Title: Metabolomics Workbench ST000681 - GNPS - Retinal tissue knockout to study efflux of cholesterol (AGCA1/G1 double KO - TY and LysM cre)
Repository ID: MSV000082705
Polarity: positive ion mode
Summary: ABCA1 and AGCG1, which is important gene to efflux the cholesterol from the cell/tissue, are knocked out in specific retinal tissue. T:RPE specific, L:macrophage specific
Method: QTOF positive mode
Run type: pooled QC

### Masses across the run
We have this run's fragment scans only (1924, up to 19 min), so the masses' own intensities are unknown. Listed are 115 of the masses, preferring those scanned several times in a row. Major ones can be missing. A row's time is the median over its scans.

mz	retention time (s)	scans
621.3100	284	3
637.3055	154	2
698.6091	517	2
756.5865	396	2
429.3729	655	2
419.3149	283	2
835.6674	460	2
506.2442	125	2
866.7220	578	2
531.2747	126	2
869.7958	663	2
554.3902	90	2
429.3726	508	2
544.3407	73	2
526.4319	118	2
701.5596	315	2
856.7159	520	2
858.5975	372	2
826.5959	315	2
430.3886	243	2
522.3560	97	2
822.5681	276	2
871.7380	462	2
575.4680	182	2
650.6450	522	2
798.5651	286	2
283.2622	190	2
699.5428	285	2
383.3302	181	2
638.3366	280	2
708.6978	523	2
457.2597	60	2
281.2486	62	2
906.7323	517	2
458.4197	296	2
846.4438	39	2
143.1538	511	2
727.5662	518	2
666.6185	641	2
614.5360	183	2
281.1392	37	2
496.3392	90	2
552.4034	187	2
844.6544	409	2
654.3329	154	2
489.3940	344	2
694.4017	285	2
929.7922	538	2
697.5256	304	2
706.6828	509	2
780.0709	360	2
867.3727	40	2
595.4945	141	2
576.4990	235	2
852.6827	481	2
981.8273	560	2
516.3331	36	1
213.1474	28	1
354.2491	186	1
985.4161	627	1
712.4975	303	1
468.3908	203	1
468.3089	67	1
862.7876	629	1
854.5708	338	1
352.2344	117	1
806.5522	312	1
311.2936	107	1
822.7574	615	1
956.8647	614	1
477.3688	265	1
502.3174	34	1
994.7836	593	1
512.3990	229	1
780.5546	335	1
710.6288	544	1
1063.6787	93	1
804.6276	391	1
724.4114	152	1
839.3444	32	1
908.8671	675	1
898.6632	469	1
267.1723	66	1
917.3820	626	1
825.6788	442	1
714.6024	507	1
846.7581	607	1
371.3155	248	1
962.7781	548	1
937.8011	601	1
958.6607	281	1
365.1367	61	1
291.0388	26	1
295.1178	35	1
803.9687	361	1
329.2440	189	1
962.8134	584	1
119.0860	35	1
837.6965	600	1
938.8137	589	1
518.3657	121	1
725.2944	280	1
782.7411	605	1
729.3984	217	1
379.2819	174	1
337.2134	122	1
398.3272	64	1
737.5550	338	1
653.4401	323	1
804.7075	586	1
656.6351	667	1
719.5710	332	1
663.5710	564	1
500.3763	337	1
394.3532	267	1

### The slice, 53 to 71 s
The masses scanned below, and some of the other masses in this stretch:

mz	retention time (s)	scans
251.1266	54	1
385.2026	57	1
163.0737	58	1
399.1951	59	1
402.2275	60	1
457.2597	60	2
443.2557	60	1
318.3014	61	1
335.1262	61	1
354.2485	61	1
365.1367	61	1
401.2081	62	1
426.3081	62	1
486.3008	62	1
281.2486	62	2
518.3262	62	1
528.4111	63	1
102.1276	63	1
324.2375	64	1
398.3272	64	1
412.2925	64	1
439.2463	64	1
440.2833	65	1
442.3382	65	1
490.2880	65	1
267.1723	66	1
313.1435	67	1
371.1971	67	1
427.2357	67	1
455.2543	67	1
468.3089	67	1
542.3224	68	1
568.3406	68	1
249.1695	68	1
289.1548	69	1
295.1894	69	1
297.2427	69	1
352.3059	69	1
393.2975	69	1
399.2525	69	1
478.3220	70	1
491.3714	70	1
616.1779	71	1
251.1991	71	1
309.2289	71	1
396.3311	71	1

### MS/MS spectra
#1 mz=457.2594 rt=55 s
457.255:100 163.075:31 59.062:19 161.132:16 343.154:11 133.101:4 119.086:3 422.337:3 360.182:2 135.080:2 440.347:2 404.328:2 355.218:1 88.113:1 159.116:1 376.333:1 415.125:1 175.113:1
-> Composition C27H37O6+; not identified further. Confidence 0.92.
Peak assignments: m/z 457.255 C27H37O6+ (precursor) | m/z 343.154 C20H23O5+ | m/z 163.075 C10H11O2+ | m/z 161.132 C12H17+ | m/z 135.080 C9H11O+ | m/z 133.101 C10H13+ | m/z 119.086 C9H11+

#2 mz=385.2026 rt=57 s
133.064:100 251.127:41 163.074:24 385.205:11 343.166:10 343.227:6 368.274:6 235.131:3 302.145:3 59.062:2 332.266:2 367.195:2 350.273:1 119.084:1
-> Likely formula C23H28O5 ([M+H]+, ion C23H29O5+). Confidence 0.83.
Peak assignments: m/z 385.205 C23H29O5+ (precursor) | m/z 251.127 C14H19O4+ | m/z 163.074 C10H11O2+ | m/z 133.064 C9H9O+

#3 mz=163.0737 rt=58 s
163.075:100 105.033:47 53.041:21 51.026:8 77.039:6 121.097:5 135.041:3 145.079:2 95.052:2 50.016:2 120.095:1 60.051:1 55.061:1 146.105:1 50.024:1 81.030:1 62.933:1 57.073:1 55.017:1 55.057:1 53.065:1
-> Likely formula C10H10O2 ([M+H]+, ion C10H11O2+). Confidence 0.85.
Peak assignments: m/z 163.075 C10H11O2+ (precursor) | m/z 105.033 C7H5O+ (C3H6O lost) | m/z 77.039 C6H5+ (C4H6O2 lost)
Candidates for C10H10O2 [M+H]+, with the chance of each: Benzoylacetone, CC(=O)CC(=O)c1ccccc1: 21% | cyclopropyl benzoate, O=C(OC1CC1)c1ccccc1: 13% | 5-hex-2-ynylidenefuran-2-one, CCCC#CC=C1C=CC(=O)O1: 6% | Allyl benzoate, C=CCOC(=O)c1ccccc1: 6% | prop-1-en-2-yl benzoate, C=C(C)OC(=O)c1ccccc1: 6% | not listed: 48%

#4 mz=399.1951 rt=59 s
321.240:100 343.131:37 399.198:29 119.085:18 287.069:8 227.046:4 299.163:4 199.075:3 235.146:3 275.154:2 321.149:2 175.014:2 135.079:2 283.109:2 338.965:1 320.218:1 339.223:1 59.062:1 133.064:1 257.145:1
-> Mass differences fit C4H8 to 343.131. By mass alone: 119.085 C9H11+. No formula scored well. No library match.

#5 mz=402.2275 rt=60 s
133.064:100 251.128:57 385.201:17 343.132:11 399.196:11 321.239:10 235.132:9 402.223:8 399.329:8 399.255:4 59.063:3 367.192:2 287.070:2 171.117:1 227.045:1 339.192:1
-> Appears at about the same time as scan 2, and together they fit one molecule, C23H28O5, as [M+H]+ there and [M+NH4]+ here. So this ion is probably C23H32NO5+.
Peak assignments: m/z 402.223 C23H32NO5+ (precursor) | m/z 385.201 C23H29O5+ (NH3 lost) | m/z 251.128 C14H19O4+ | m/z 235.132 C14H19O3+ | m/z 133.064 C9H9O+

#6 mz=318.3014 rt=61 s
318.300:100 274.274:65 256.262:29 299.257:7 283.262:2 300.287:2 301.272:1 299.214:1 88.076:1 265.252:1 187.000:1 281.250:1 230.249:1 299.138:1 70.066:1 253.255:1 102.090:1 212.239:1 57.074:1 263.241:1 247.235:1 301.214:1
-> Composition C18H40NO3+; not identified further. Confidence 1.00.
Peak assignments: m/z 318.300 C18H40NO3+ (precursor) | m/z 274.274 C16H36NO2+ (C2H4O lost) | m/z 256.262 C16H34NO+ (C2H6O2 lost)

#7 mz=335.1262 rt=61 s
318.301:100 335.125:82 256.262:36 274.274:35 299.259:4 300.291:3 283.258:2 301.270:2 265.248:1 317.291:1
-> Ion formula probably C19H20NaO4+. This ion alone may not settle the call. Some main peaks are unassigned, so the spectrum may be mixed.

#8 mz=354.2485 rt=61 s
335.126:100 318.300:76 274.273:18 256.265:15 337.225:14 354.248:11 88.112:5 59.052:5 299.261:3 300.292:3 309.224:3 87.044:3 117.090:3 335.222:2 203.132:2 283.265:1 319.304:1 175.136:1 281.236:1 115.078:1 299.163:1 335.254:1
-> Ion formula probably C16H36NO7+. This spectrum alone may not be enough to confirm it. Some main peaks are unassigned, so the spectrum may be mixed.

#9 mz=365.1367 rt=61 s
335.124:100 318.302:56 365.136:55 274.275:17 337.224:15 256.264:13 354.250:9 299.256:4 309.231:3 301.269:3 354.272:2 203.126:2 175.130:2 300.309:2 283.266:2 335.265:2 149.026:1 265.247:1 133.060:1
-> Ion formula probably C20H22NaO5+. This ion alone may not settle the call.

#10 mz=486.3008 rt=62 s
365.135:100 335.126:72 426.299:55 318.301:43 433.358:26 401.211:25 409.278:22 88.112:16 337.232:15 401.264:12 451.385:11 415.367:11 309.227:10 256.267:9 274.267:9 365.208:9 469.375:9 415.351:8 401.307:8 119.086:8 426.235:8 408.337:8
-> By mass alone: 119.086 C9H11+, 88.112 C5H14N+. No formula scored well. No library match.

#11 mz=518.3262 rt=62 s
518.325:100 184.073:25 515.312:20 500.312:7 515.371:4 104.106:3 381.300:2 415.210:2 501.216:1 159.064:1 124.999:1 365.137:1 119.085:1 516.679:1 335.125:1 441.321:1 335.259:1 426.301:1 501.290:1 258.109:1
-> [M+H]+ of LPC 18:3, C26H48NO7P (rule-based lipid annotation).
Peak assignments: m/z 518.325 C26H49NO7P+ (precursor) | m/z 500.312 C26H47NO6P+ (H2O lost) | m/z 381.300 C23H41O4+ | m/z 184.073 C5H15NO4P+ | m/z 159.064 C7H11O4+ | m/z 124.999 C2H6O4P+ | m/z 104.106 C5H14NO+

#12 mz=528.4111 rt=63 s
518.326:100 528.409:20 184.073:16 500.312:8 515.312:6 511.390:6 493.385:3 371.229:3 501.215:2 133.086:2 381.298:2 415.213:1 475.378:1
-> Ion formula probably C26H58NO9+. Some main peaks are unassigned, so the spectrum may be mixed.

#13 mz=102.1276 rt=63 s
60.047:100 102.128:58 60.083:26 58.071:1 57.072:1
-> Ion formula probably C6H16N+. Some main peaks are unassigned, so the spectrum may be mixed.

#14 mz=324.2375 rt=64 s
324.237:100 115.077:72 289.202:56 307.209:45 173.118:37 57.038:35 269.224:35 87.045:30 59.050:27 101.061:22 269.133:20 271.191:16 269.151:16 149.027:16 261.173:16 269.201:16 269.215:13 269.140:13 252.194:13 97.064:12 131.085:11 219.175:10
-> Mass differences fit NH3 to 307.209. By mass alone: 101.061 C5H9O2+, 59.050 C3H7O+. No formula scored well. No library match.

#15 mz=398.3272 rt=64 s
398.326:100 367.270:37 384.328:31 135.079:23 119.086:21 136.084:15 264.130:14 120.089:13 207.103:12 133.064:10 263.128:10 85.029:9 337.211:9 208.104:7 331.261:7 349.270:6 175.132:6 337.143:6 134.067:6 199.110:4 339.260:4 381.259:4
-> By mass alone: 119.086 C9H11+, 85.029 C4H5O2+. No formula scored well. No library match.

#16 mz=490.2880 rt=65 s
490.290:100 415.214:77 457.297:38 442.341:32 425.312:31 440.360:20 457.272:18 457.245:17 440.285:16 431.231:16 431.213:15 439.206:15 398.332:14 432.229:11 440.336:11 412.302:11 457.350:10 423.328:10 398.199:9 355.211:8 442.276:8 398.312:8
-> Mass differences fit C3H9N to 431.213. No formula scored well. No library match.

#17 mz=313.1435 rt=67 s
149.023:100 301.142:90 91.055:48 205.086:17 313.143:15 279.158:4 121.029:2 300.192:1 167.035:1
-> Likely Benzyl butyl phthalate, CCCCOC(=O)c1ccccc1C(=O)OCc1ccccc1 or a close isomer (C19H20O4, [M+H]+). Confidence 0.84.
Peak assignments: m/z 313.143 C19H21O4+ (precursor) | m/z 205.086 C12H13O3+ | m/z 149.023 C8H5O3+ | m/z 91.055 C7H7+
Candidates for C19H20O4 [M+H]+, with the chance of each: Benzyl butyl phthalate, CCCCOC(=O)c1ccccc1C(=O)OCc1ccccc1: 22% | not listed: 78%

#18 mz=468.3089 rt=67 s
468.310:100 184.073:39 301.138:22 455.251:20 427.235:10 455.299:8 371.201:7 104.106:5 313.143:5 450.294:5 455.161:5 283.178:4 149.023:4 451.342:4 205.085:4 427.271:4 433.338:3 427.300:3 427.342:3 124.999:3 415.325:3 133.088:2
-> Level 3: LPC 14:0 | C22H46NO7P | [M+H]+.
Peak assignments: m/z 468.310 C22H47NO7P+ (precursor) | m/z 450.294 C22H45NO6P+ (H2O lost) | m/z 205.085 C12H13O3+ | m/z 184.073 C5H15NO4P+ | m/z 149.023 C8H5O3+ | m/z 124.999 C2H6O4P+ | m/z 104.106 C5H14NO+

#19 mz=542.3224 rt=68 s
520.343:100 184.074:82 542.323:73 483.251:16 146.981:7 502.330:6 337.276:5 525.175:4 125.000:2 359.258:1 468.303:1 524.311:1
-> Composition C26H50NNaO7P+; not identified further.

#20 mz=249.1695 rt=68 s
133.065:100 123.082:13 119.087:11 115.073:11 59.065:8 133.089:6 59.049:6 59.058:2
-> By mass alone: 59.049 C3H7O+. Ranked ion formulas (unconfirmed): C12H25O5+ 0.21. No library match.

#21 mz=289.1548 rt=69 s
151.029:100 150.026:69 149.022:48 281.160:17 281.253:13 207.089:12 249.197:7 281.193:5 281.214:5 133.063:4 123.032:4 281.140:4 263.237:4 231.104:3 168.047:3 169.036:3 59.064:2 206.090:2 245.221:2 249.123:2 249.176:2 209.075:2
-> Composition C12H27NaO4P+; not identified further. This ion alone may not settle the call.

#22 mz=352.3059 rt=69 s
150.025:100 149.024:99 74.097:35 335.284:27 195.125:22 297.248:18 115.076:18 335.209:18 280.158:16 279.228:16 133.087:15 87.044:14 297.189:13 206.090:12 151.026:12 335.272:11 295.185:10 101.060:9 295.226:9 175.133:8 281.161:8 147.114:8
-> Ion formula probably C18H42NO5+. This spectrum alone may not be enough to confirm it.

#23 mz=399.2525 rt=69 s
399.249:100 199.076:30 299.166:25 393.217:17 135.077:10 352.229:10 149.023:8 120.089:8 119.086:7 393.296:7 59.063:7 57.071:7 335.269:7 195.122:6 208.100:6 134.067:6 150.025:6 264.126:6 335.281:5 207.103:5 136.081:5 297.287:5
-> Ion formula probably C18H40O7P+.

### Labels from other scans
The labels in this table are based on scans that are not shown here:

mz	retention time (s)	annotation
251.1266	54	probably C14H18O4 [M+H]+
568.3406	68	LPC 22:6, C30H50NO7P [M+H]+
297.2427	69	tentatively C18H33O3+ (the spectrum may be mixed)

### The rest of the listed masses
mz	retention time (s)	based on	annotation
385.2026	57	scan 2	probably C23H28O5 [M+H]+
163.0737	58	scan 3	probably C10H10O2 [M+H]+
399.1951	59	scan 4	unknown
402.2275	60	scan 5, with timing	probably [M+NH4]+ of the molecule that gives 385.2026 (C23H28O5)
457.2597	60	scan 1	C27H37O6+
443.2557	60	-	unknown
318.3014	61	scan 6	C18H40NO3+
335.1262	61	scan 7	tentatively C19H20NaO4+ (the spectrum may be mixed)
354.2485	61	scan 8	tentatively C16H36NO7+ (the spectrum may be mixed)
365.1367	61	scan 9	tentatively C20H22NaO5+
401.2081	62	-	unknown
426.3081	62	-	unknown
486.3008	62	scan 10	unknown
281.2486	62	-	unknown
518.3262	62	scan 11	LPC 18:3, C26H48NO7P [M+H]+
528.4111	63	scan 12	tentatively C26H58NO9+ (the spectrum may be mixed)
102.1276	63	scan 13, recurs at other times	tentatively C6H16N+ (the spectrum may be mixed) (perhaps background, or a peak's tail)
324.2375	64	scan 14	unknown
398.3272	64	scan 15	unknown
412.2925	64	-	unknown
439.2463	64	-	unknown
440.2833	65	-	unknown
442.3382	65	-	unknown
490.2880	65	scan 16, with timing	probably [M+Na]+ of the molecule that gives 468.3089 (LPC 14:0)
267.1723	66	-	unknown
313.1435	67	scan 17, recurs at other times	likely Benzyl butyl phthalate or an isomer, C19H20O4 [M+H]+, usually a lab contaminant (perhaps background, or a peak's tail)
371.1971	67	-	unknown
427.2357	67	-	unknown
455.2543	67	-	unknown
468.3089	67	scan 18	LPC 14:0, C22H46NO7P [M+H]+
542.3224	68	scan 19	probably C26H50NNaO7P+
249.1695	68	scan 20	unknown
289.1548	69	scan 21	probably C12H27NaO4P+
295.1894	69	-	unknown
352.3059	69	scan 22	tentatively C18H42NO5+
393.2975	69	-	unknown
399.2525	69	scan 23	tentatively C18H40O7P+
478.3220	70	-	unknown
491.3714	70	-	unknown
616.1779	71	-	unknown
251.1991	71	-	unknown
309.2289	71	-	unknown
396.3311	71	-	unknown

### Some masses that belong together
- At 57 s, 2 masses probably come from one molecule, C23H28O5: 385.2026 [M+H]+ and 402.2275 [M+NH4]+.
- At 67 s, 2 masses probably come from one molecule, LPC 14:0 (C22H46NO7P): 468.3089 [M+H]+ and 490.2880 [M+Na]+.